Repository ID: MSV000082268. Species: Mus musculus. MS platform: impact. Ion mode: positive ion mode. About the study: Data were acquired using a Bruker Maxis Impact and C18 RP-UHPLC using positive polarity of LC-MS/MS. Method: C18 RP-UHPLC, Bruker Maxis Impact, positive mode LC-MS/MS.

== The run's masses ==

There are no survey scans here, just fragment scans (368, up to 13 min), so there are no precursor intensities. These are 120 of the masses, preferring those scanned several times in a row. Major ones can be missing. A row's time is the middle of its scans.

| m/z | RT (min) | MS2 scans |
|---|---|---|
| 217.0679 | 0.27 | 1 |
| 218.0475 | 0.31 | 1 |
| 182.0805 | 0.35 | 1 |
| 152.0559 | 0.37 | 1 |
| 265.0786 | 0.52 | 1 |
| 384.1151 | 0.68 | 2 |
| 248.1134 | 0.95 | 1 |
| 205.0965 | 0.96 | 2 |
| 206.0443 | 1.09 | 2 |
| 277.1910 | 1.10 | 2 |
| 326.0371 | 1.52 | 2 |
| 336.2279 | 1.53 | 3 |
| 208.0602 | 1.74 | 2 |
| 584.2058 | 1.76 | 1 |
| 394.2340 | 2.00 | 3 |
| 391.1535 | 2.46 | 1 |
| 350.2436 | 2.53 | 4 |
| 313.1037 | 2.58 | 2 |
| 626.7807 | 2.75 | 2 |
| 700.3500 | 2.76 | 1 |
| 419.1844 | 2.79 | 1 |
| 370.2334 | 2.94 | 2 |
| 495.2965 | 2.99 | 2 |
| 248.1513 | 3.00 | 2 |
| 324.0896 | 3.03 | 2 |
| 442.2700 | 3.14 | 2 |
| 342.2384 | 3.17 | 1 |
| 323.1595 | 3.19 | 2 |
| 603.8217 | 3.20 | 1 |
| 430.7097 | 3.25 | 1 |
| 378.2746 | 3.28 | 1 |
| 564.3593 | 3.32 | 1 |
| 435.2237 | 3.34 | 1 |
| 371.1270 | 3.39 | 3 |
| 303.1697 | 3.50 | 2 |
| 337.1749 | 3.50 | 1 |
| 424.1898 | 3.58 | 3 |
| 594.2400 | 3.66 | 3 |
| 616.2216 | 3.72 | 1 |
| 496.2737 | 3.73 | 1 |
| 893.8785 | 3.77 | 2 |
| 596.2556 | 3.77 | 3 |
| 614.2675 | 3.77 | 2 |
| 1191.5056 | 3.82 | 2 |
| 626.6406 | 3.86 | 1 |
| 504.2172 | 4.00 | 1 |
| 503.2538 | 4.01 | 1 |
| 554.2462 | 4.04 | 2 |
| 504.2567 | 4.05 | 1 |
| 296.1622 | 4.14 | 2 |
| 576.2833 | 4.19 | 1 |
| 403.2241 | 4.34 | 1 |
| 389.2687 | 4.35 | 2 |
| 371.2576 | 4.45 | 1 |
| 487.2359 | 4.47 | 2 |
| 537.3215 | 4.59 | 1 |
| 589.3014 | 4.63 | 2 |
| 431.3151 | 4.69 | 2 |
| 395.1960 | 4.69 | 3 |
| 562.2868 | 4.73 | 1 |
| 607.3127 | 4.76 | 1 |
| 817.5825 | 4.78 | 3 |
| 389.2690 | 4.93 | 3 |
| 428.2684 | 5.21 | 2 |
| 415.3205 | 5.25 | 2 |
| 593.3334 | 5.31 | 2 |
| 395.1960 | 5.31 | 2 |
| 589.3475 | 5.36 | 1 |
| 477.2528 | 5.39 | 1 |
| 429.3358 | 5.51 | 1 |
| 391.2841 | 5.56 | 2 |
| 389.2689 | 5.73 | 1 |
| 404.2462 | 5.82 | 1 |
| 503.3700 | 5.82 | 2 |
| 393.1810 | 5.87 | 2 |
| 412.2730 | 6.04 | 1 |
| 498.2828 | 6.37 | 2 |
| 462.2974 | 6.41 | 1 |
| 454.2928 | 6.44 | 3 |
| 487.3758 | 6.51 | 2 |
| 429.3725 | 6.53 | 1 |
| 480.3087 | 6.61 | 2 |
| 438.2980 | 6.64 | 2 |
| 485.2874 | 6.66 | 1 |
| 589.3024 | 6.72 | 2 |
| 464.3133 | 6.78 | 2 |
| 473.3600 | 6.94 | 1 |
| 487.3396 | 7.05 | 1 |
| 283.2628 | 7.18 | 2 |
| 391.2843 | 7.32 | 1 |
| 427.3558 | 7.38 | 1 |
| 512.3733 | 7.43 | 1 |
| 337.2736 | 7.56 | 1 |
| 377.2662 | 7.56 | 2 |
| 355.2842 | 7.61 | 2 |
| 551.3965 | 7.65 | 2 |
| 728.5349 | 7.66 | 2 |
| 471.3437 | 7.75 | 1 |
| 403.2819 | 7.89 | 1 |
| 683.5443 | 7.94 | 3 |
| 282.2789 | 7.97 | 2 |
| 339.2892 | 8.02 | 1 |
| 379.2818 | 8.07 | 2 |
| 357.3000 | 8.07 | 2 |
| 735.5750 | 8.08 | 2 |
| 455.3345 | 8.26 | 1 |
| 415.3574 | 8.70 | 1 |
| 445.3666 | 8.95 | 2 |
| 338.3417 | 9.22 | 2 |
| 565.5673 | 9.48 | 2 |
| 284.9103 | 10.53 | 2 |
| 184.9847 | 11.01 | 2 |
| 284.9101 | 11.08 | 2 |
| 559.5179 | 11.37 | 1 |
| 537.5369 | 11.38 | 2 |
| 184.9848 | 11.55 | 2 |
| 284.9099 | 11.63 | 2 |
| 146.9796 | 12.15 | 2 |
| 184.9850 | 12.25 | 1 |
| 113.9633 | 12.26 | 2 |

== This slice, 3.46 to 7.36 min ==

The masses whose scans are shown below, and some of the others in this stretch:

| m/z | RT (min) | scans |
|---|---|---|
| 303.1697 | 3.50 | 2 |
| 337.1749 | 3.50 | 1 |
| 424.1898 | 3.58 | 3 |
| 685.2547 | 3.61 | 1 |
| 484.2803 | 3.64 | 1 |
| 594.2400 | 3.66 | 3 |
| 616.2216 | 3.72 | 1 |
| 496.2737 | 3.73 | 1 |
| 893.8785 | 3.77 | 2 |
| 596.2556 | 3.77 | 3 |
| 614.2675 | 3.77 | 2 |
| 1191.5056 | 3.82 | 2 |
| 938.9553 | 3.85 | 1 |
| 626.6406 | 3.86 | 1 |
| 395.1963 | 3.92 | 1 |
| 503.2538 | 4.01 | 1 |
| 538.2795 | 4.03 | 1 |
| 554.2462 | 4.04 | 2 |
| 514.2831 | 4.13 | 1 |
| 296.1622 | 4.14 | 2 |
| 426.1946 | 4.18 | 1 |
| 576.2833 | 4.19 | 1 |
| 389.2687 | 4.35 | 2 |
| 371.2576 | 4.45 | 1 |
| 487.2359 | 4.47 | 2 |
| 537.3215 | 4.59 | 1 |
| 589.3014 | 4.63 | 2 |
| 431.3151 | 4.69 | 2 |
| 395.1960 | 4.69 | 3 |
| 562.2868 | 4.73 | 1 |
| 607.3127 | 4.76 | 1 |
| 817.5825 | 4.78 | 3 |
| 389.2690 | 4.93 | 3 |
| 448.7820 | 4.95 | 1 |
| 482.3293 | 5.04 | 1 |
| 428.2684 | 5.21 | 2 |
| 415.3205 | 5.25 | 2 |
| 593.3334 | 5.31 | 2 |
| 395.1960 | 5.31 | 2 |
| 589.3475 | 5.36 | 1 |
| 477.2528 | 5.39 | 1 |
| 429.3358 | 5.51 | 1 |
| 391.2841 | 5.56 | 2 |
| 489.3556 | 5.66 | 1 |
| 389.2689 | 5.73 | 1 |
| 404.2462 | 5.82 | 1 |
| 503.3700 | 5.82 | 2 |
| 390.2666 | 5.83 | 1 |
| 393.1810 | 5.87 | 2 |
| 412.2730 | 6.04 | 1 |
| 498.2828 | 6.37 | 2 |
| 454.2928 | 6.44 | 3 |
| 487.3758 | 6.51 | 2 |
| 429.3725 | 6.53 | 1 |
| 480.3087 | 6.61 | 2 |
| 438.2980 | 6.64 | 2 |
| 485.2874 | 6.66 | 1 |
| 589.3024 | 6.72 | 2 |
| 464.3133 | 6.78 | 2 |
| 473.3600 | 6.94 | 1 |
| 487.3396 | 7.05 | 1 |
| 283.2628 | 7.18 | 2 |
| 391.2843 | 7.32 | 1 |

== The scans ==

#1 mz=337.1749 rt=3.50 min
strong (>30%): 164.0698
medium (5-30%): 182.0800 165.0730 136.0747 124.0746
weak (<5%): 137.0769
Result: Best ion formula, uncertain: C17H25N2O5+.
Peak assignments:
- m/z 124.0746 C7H10NO+
- m/z 136.0747 C8H10NO+
- m/z 164.0698 C9H10NO2+
- m/z 182.0800 C9H12NO3+

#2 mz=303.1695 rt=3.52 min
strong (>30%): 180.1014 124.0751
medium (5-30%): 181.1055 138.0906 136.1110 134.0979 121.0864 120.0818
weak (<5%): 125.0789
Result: Best ion formula, uncertain: C17H23N2O3+.
Peak assignments:
- m/z 121.0864 C5H13O3+
- m/z 124.0751 C7H10NO+
- m/z 136.1110 C9H14N+
- m/z 138.0906 C8H12NO+
- m/z 180.1014 C10H14NO2+

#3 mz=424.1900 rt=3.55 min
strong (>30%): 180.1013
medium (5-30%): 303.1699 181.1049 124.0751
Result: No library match. Candidate ion formulas, none certain: C20H30N3O5S+, score 0.61. If right, neutral C20H29N3O5S, [M+H]+. Assuming C20H30N3O5S+: assigned product ions: 303.1699 C17H23N2O3+, 180.1013 C10H14NO2+, 124.0751 C7H10NO+.

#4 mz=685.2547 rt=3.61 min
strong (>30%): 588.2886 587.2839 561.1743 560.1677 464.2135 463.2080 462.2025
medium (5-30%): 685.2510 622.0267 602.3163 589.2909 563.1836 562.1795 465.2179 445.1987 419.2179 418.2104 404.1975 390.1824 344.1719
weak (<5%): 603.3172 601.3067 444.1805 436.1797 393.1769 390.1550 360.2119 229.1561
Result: Likely formula C33H40N4O10S ([M+H]+, ion C33H41N4O10S+). Likely class: Tetrapyrroles and derivatives.
Peak assignments:
- m/z 344.1719 C13H30NO7S+
- m/z 360.2119 C16H30N3O6+
- m/z 419.2179 C22H31N2O6+
- m/z 560.1677 C26H30N3O9S+
- m/z 561.1743 C31H29O10+
- m/z 562.1795 C29H28N3O9+
- m/z 587.2839 C33H39N4O6+ (loss of H2O4S)
- m/z 685.2510 C33H41N4O10S+ precursor

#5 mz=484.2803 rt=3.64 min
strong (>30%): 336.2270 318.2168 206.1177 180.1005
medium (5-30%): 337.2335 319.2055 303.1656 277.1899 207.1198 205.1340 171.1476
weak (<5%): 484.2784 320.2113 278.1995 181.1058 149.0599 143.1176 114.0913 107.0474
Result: Tentatively CC(=O)NCCCCN(CCCNC(=O)CCc1ccc(O)cc1)C(=O)CCc1ccc(O)cc1 (C27H37N3O5, [M+H]+).
Peak assignments:
- m/z 180.1005 C10H14NO2+
- m/z 206.1177 C12H16NO2+
- m/z 277.1899 C16H25N2O2+
- m/z 318.2168 C18H28N3O2+
- m/z 319.2055 C23H27O+
- m/z 336.2270 C18H30N3O3+
- m/z 484.2784 C27H38N3O5+ precursor
Possible structures for C27H37N3O5 [M+H]+ (probability):
- CC(=O)NCCCCN(CCCNC(=O)CCc1ccc(O)cc1)C(=O)CCc1ccc(O)cc1 (0.64)
- other (0.36)

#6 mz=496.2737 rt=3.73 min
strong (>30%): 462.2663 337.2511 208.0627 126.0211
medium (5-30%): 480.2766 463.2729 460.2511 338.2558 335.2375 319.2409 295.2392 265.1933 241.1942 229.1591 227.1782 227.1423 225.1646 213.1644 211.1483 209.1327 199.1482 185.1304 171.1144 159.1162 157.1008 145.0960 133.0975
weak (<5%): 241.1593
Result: Best ion formula, uncertain: C26H42NO6S+.
Peak assignments:
- m/z 126.0211 C2H8NO3S+
- m/z 157.1008 C12H13+
- m/z 159.1162 C12H15+
- m/z 199.1482 C15H19+
- m/z 208.0627 C7H14NO4S+
- m/z 209.1327 C16H17+
- m/z 211.1483 C16H19+
- m/z 227.1423 C16H19O+
- m/z 227.1782 C17H23+
- m/z 229.1591 C16H21O+
- m/z 241.1942 C18H25+
- m/z 265.1933 C20H25+
- m/z 319.2409 C24H31+
- m/z 335.2375 C24H31O+
- m/z 337.2511 C24H33O+
- m/z 460.2511 C26H38NO4S+ (loss of 2 H2O)

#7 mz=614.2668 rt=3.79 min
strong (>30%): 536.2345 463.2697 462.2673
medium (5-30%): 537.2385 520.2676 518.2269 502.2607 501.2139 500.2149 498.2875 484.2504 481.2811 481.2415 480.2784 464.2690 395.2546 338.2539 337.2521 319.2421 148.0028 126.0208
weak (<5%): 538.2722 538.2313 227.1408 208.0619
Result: Best ion formula, uncertain: C26H48NO11S2+. This ion alone may not settle the call.
Peak assignments:
- m/z 126.0208 C2H8NO3S+
- m/z 319.2421 C24H31+
- m/z 337.2521 C24H33O+
- m/z 481.2415 C25H37O9+
- m/z 498.2875 C22H44NO11+
- m/z 500.2149 C20H38NO11S+
- m/z 501.2139 C24H37O9S+
- m/z 520.2676 C25H44O9S+•
- m/z 536.2345 C24H42NO8S2+ (loss of C2H6O3)

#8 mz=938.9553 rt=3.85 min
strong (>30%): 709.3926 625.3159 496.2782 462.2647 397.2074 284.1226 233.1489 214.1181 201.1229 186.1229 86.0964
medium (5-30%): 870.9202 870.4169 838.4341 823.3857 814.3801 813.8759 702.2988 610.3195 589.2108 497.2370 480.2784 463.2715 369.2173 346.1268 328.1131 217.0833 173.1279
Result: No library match. No confident formula. Fragments with one fitting formula: 173.1279 C8H17N2O2+, 86.0964 C5H12N+. Commonly read as 86.0964 (leucine or isoleucine immonium), though other structures fit.

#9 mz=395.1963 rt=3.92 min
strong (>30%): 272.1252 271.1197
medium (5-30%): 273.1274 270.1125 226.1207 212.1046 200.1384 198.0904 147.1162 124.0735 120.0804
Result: Best ion formula, uncertain: C23H27N2O4+.

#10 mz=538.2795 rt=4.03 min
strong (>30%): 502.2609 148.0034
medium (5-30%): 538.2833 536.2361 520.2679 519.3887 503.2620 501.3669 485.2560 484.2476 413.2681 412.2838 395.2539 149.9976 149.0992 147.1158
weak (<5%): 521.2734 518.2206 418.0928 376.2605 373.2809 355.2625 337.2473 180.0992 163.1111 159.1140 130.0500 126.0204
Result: Likely formula C26H45NO7S ([M+Na]+, ion C26H45NNaO7S+). Likely class: Steroids and steroid derivatives.
Peak assignments:
- m/z 130.0500 C5H8NO3+
- m/z 147.1158 C11H15+
- m/z 149.0992 C7H17OS+
- m/z 149.9976 C5H5NNaOS+
- m/z 163.1111 C11H15O+
- m/z 180.0992 C8H15NNaO2+
- m/z 413.2681 C21H42NaO4S+
- m/z 485.2560 C25H41O7S+ (loss of CH4NNa)
- m/z 520.2679 C26H43NNaO6S+ (loss of H2O)
- m/z 538.2833 C26H45NNaO7S+ precursor

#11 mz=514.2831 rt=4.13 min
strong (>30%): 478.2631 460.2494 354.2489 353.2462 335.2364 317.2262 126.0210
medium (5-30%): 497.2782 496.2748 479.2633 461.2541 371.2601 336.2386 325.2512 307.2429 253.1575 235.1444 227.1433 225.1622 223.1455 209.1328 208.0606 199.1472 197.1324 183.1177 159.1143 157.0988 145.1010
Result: Tentatively 7-oxo-taurodeoxycholate, CC(CCC(=O)NCCS(=O)(=O)O)C1CCC2C3C(=O)CC4CC(O)CCC4(C)C3CC(O)C12C (C26H43NO7S, [M+H]+). Likely class: Steroids and steroid derivatives.
Peak assignments:
- m/z 126.0210 C2H8NO3S+
- m/z 145.1010 C11H13+
- m/z 197.1324 C15H17+
- m/z 199.1472 C15H19+
- m/z 208.0606 C10H10NO4+
- m/z 209.1328 C16H17+
- m/z 225.1622 C17H21+
- m/z 227.1433 C16H19O+
- m/z 253.1575 C18H21O+
- m/z 317.2262 C24H29+
- m/z 325.2512 C23H33O+
- m/z 335.2364 C24H31O+
- m/z 353.2462 C24H33O2+
- m/z 371.2601 C21H39O3S+
- m/z 460.2494 C26H38NO4S+ (loss of 3 H2O)
- m/z 478.2631 C26H40NO5S+ (loss of 2 H2O)
- m/z 497.2782 C26H43NO6S+•
Possible structures for C26H43NO7S [M+H]+ (probability):
- 7-oxo-taurodeoxycholate, CC(CCC(=O)NCCS(=O)(=O)O)C1CCC2C3C(=O)CC4CC(O)CCC4(C)C3CC(O)C12C (0.69)
- other (0.31)

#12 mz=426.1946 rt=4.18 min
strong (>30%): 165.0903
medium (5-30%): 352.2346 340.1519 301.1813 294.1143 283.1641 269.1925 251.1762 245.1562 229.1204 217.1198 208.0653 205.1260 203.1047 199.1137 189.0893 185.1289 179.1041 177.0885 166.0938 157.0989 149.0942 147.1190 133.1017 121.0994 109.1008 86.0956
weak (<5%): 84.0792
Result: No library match. No confident formula. Fragments with one fitting formula: 109.1008 C8H13+, 86.0956 C5H12N+.

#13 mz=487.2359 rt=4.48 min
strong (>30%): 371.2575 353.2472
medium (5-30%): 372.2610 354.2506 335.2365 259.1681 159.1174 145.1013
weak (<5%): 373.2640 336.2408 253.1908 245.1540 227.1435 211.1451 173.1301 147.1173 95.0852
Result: Best ion formula, uncertain: C24H39O8S+. A better scan would help confirm this. Some main peaks are unassigned, so the spectrum may be mixed.

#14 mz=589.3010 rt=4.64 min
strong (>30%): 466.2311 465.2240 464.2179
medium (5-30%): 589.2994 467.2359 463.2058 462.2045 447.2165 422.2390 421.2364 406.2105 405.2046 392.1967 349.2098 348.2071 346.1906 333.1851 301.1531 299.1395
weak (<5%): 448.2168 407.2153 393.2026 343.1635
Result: Likely formula C33H40N4O6 ([M+H]+, ion C33H41N4O6+). Likely class: Tetrapyrroles and derivatives.
Peak assignments:
- m/z 299.1395 C17H19N2O3+
- m/z 301.1531 C17H21N2O3+
- m/z 333.1851 C23H25O2+
- m/z 343.1635 C19H23N2O4+
- m/z 346.1906 C22H24N3O+
- m/z 348.2071 C22H26N3O+
- m/z 392.1967 C23H26N3O3+
- m/z 405.2046 C26H29O4+
- m/z 406.2105 C24H28N3O3+
- m/z 447.2165 C28H31O5+
- m/z 462.2045 C31H28NO3+
- m/z 464.2179 C26H30N3O5+
- m/z 466.2311 C26H32N3O5+
- m/z 589.2994 C33H41N4O6+ precursor
Possible structures for C33H40N4O6 [M+H]+ (probability):
- CC=C1C(=CC2=NC(=Cc3[nH]c(CC4NC(=O)C(CC)=C4C)c(C)c3CCC(=O)O)C(CCC(=O)O)=C2C)NC(=O)C1C (in silico) (0.13)
- other (0.87)

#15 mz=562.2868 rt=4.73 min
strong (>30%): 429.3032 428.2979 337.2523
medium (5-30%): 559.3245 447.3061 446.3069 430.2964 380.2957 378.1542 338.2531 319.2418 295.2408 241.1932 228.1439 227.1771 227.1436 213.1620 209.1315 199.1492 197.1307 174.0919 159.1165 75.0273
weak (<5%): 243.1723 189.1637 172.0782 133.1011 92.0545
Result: Best ion formula, uncertain: C27H48NO7S2+. A better scan would help confirm this.
Peak assignments:
- m/z 133.1011 C10H13+
- m/z 159.1165 C12H15+
- m/z 189.1637 C14H21+
- m/z 209.1315 C16H17+
- m/z 295.2408 C22H31+
- m/z 319.2418 C24H31+
- m/z 337.2523 C24H33O+
- m/z 380.2957 C23H42NOS+
- m/z 428.2979 C23H42NO6+
- m/z 430.2964 C23H44NO4S+
Possible structures for C27H47NO7S2 [M+H]+ (probability):
- CSCCNC(=O)CCC(C)C1CCC2C3C(O)CC4CC(OS(=O)(=O)O)CCC4(C)C3CC(O)C12C (in silico) (0.08)
- CSCCNC(=O)CCC(C)C1CCC2C3C(OS(=O)(=O)O)CC4CC(O)CCC4(C)C3CC(O)C12C (in silico) (0.03)
- other (0.89)

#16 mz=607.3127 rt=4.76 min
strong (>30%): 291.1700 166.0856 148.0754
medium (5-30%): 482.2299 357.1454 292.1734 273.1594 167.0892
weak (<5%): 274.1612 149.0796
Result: Likely formula C33H42N4O7 ([M+H]+, ion C33H43N4O7+). Likely class: Tetrapyrroles and derivatives.
Peak assignments:
- m/z 148.0754 C9H10NO+
- m/z 166.0856 C9H12NO2+
- m/z 273.1594 C16H21N2O2+
- m/z 291.1700 C16H23N2O3+
- m/z 482.2299 C31H32NO4+

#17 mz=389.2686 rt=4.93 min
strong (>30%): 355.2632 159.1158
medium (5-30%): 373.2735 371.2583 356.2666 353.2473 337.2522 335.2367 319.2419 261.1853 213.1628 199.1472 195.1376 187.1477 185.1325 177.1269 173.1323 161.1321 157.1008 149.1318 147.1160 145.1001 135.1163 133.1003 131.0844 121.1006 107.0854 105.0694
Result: The ion is C24H37O4+. Likely class: Steroids and steroid derivatives.
Peak assignments:
- m/z 105.0694 C8H9+
- m/z 107.0854 C8H11+
- m/z 121.1006 C9H13+
- m/z 131.0844 C10H11+
- m/z 133.1003 C10H13+
- m/z 135.1163 C10H15+
- m/z 145.1001 C11H13+
- m/z 147.1160 C11H15+
- m/z 149.1318 C11H17+
- m/z 157.1008 C12H13+
- m/z 159.1158 C12H15+
- m/z 161.1321 C12H17+
- m/z 173.1323 C13H17+
- m/z 177.1269 C12H17O+
- m/z 185.1325 C14H17+
- m/z 187.1477 C14H19+
- m/z 195.1376 C12H19O2+
- m/z 199.1472 C15H19+
- m/z 213.1628 C16H21+
- m/z 261.1853 C17H25O2+
- m/z 335.2367 C24H31O+ (loss of 3 H2O)
- m/z 353.2473 C24H33O2+ (loss of 2 H2O)
- m/z 371.2583 C24H35O3+ (loss of H2O)

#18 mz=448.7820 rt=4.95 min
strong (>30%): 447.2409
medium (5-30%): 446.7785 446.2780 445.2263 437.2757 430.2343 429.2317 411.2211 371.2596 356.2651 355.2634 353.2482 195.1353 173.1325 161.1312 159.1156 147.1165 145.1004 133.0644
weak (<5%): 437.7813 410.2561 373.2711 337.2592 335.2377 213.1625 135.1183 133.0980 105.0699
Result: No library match. No confident formula. Fragments with one fitting formula: 173.1325 C13H17+, 147.1165 C11H15+, 145.1004 C11H13+.

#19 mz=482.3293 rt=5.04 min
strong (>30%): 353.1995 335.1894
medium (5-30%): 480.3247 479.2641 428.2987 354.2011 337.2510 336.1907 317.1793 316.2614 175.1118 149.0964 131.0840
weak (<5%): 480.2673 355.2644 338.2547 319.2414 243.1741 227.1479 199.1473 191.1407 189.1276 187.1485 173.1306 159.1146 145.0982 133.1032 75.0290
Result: Likely formula C27H47NO4S ([M+H]+, ion C27H48NO4S+). Likely class: Steroids and steroid derivatives.
Peak assignments:
- m/z 133.1032 C7H17S+
- m/z 149.0964 C10H13O+
- m/z 175.1118 C12H15O+
- m/z 316.2614 C21H34NO+
- m/z 335.1894 C19H29NO2S+•
- m/z 337.2510 C24H33O+
- m/z 353.1995 C19H31NO3S+•
- m/z 428.2987 C27H42NOS+ (loss of 3 H2O)
Possible structures for C27H47NO4S [M+H]+ (probability):
- CSCCNC(=O)CCC(C)C1CCC2C3C(O)C(O)C4CC(O)CCC4(C)C3CCC12C (0.47)
- CSCCNC(=O)CCC(C)C1CCC2C3C(O)CC4CC(O)CCC4(C)C3CC(O)C12C (0.20)
- other (0.33)

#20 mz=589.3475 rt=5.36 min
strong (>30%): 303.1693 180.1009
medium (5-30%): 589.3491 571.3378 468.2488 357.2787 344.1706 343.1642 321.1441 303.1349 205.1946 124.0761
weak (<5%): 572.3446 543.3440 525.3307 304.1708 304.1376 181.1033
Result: Best ion formula, uncertain: C32H49N2O8+.
Peak assignments:
- m/z 124.0761 C7H10NO+
- m/z 180.1009 C10H14NO2+
- m/z 205.1946 C15H25+
- m/z 303.1693 C17H23N2O3+
- m/z 321.1441 C16H21N2O5+
- m/z 343.1642 C19H23N2O4+
- m/z 344.1706 C16H26NO7+
- m/z 357.2787 C24H37O2+
- m/z 468.2488 C28H36O6+•
- m/z 571.3378 C32H47N2O7+ (loss of H2O)
- m/z 589.3491 C32H49N2O8+ precursor

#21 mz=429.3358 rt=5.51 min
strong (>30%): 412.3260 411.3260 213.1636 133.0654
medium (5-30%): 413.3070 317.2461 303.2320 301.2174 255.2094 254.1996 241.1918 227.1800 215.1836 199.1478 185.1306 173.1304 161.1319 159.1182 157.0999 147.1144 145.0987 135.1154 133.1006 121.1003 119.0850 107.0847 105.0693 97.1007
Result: The ion is C28H45O3+.
Peak assignments:
- m/z 97.1007 C7H13+
- m/z 105.0693 C8H9+
- m/z 107.0847 C8H11+
- m/z 119.0850 C9H11+
- m/z 121.1003 C9H13+
- m/z 133.1006 C10H13+
- m/z 157.0999 C12H13+
- m/z 161.1319 C12H17+
- m/z 199.1478 C15H19+
- m/z 213.1636 C16H21+
- m/z 255.2094 C19H27+
- m/z 303.2320 C20H31O2+
- m/z 317.2461 C21H33O2+
- m/z 411.3260 C28H43O2+ (loss of H2O)

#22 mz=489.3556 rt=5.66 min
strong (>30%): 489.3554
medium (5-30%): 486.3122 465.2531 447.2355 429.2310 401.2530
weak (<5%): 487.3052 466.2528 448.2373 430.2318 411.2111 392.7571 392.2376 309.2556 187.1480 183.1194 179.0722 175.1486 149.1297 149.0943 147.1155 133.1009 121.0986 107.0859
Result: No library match. No confident formula. Fragments with one fitting formula: 133.1009 C10H13+, 107.0859 C8H11+.

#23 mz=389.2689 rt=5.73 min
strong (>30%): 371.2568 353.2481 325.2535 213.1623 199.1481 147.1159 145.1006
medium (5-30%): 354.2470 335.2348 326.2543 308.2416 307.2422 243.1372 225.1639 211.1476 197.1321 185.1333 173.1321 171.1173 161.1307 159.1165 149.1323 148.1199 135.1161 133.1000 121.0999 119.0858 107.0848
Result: The ion is C24H37O4+. Likely class: Steroids and steroid derivatives.
Peak assignments:
- m/z 107.0848 C8H11+
- m/z 119.0858 C9H11+
- m/z 121.0999 C9H13+
- m/z 133.1000 C10H13+
- m/z 135.1161 C10H15+
- m/z 145.1006 C11H13+
- m/z 147.1159 C11H15+
- m/z 149.1323 C11H17+
- m/z 159.1165 C12H15+
- m/z 171.1173 C13H15+
- m/z 173.1321 C13H17+
- m/z 197.1321 C15H17+
- m/z 199.1481 C15H19+
- m/z 211.1476 C16H19+
- m/z 213.1623 C16H21+
- m/z 225.1639 C17H21+
- m/z 243.1372 C16H19O2+
- m/z 307.2422 C23H31+
- m/z 335.2348 C24H31O+ (loss of 3 H2O)
- m/z 353.2481 C24H33O2+ (loss of 2 H2O)
- m/z 371.2568 C24H35O3+ (loss of H2O)

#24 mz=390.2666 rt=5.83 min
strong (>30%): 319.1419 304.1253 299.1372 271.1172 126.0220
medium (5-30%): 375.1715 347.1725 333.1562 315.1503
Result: Best ion formula, uncertain: C20H40NO4S+. Some main peaks are unassigned, so the spectrum may be mixed.

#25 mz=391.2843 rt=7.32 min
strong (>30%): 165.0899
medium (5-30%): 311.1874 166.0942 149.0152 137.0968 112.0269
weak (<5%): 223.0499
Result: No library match. Candidate ion formulas, none certain: C24H39O4+, score 0.28.

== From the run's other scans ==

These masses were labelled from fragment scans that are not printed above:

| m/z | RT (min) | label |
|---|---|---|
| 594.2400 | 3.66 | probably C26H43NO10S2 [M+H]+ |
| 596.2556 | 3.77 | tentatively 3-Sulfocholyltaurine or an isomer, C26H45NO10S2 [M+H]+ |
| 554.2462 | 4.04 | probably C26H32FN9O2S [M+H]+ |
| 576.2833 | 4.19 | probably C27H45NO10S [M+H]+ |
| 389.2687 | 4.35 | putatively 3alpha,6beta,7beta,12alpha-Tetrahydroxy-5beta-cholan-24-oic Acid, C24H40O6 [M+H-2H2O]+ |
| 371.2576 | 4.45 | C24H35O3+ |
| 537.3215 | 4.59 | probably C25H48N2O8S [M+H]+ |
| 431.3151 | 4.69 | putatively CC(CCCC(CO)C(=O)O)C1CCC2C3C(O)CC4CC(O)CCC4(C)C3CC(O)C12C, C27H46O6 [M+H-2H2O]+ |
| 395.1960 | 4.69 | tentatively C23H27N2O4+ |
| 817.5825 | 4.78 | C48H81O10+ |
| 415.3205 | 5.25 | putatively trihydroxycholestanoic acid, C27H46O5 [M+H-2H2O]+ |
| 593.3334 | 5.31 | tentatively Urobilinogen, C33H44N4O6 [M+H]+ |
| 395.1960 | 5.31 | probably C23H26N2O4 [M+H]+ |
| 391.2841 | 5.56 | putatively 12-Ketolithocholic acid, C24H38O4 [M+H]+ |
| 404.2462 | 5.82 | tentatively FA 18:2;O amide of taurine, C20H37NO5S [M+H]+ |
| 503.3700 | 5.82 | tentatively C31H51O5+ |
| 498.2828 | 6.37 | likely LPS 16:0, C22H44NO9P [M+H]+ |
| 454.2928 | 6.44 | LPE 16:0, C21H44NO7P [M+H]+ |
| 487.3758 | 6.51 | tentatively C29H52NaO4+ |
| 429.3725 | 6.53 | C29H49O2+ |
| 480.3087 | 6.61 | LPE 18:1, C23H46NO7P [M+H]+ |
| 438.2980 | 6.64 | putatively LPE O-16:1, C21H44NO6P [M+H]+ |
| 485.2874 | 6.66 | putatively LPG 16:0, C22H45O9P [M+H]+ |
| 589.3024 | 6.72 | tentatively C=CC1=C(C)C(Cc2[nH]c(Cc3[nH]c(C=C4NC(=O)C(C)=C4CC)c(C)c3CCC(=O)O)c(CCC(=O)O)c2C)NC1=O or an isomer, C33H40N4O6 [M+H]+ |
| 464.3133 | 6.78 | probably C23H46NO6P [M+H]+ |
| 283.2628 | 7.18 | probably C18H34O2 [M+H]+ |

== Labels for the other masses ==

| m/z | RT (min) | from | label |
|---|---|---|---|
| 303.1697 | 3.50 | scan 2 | tentatively C17H23N2O3+ |
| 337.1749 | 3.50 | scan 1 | tentatively C17H25N2O5+ |
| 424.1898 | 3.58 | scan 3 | unassigned |
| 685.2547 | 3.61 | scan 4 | probably C33H40N4O10S [M+H]+ |
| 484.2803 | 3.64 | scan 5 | tentatively CC(=O)NCCCCN(CCCNC(=O)CCc1ccc(O)cc1)C(=O)CCc1ccc(O)cc1, C27H37N3O5 [M+H]+ |
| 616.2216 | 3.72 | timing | probably [M+Na]+ of the molecule that gives 594.2400 (C26H43NO10S2) |
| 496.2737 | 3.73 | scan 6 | tentatively C26H42NO6S+ |
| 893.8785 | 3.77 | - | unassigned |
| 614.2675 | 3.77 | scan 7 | tentatively C26H48NO11S2+ |
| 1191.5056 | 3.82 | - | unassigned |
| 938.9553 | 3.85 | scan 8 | unassigned |
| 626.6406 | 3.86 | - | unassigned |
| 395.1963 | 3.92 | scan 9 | tentatively C23H27N2O4+ |
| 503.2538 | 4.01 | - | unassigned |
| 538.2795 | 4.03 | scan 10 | probably C26H45NO7S [M+Na]+ |
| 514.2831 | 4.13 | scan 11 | tentatively 7-oxo-taurodeoxycholate, C26H43NO7S [M+H]+ |
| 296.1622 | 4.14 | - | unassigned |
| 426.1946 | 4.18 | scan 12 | unassigned |
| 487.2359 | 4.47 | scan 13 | tentatively C24H39O8S+ (the spectrum may be mixed) |
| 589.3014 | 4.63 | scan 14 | probably C33H40N4O6 [M+H]+ |
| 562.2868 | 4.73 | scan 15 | tentatively C27H48NO7S2+ |
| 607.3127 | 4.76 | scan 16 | probably C33H42N4O7 [M+H]+ |
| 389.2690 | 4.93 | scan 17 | C24H37O4+ |
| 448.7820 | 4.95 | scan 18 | unassigned |
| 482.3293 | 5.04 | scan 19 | probably C27H47NO4S [M+H]+ |
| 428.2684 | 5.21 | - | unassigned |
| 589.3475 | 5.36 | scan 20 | tentatively C32H49N2O8+ |
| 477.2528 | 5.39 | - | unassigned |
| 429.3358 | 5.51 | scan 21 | C28H45O3+ |
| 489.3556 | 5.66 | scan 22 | unassigned |
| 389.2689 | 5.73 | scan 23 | C24H37O4+ |
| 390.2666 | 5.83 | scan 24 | tentatively C20H40NO4S+ (the spectrum may be mixed) |
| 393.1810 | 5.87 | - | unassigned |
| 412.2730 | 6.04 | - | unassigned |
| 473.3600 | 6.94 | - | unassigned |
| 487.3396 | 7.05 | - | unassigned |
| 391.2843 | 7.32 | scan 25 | unassigned |

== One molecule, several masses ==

- At 3.66 min, 2 masses probably come from one molecule, C26H43NO10S2: 594.2400 [M+H]+ and 616.2216 [M+Na]+.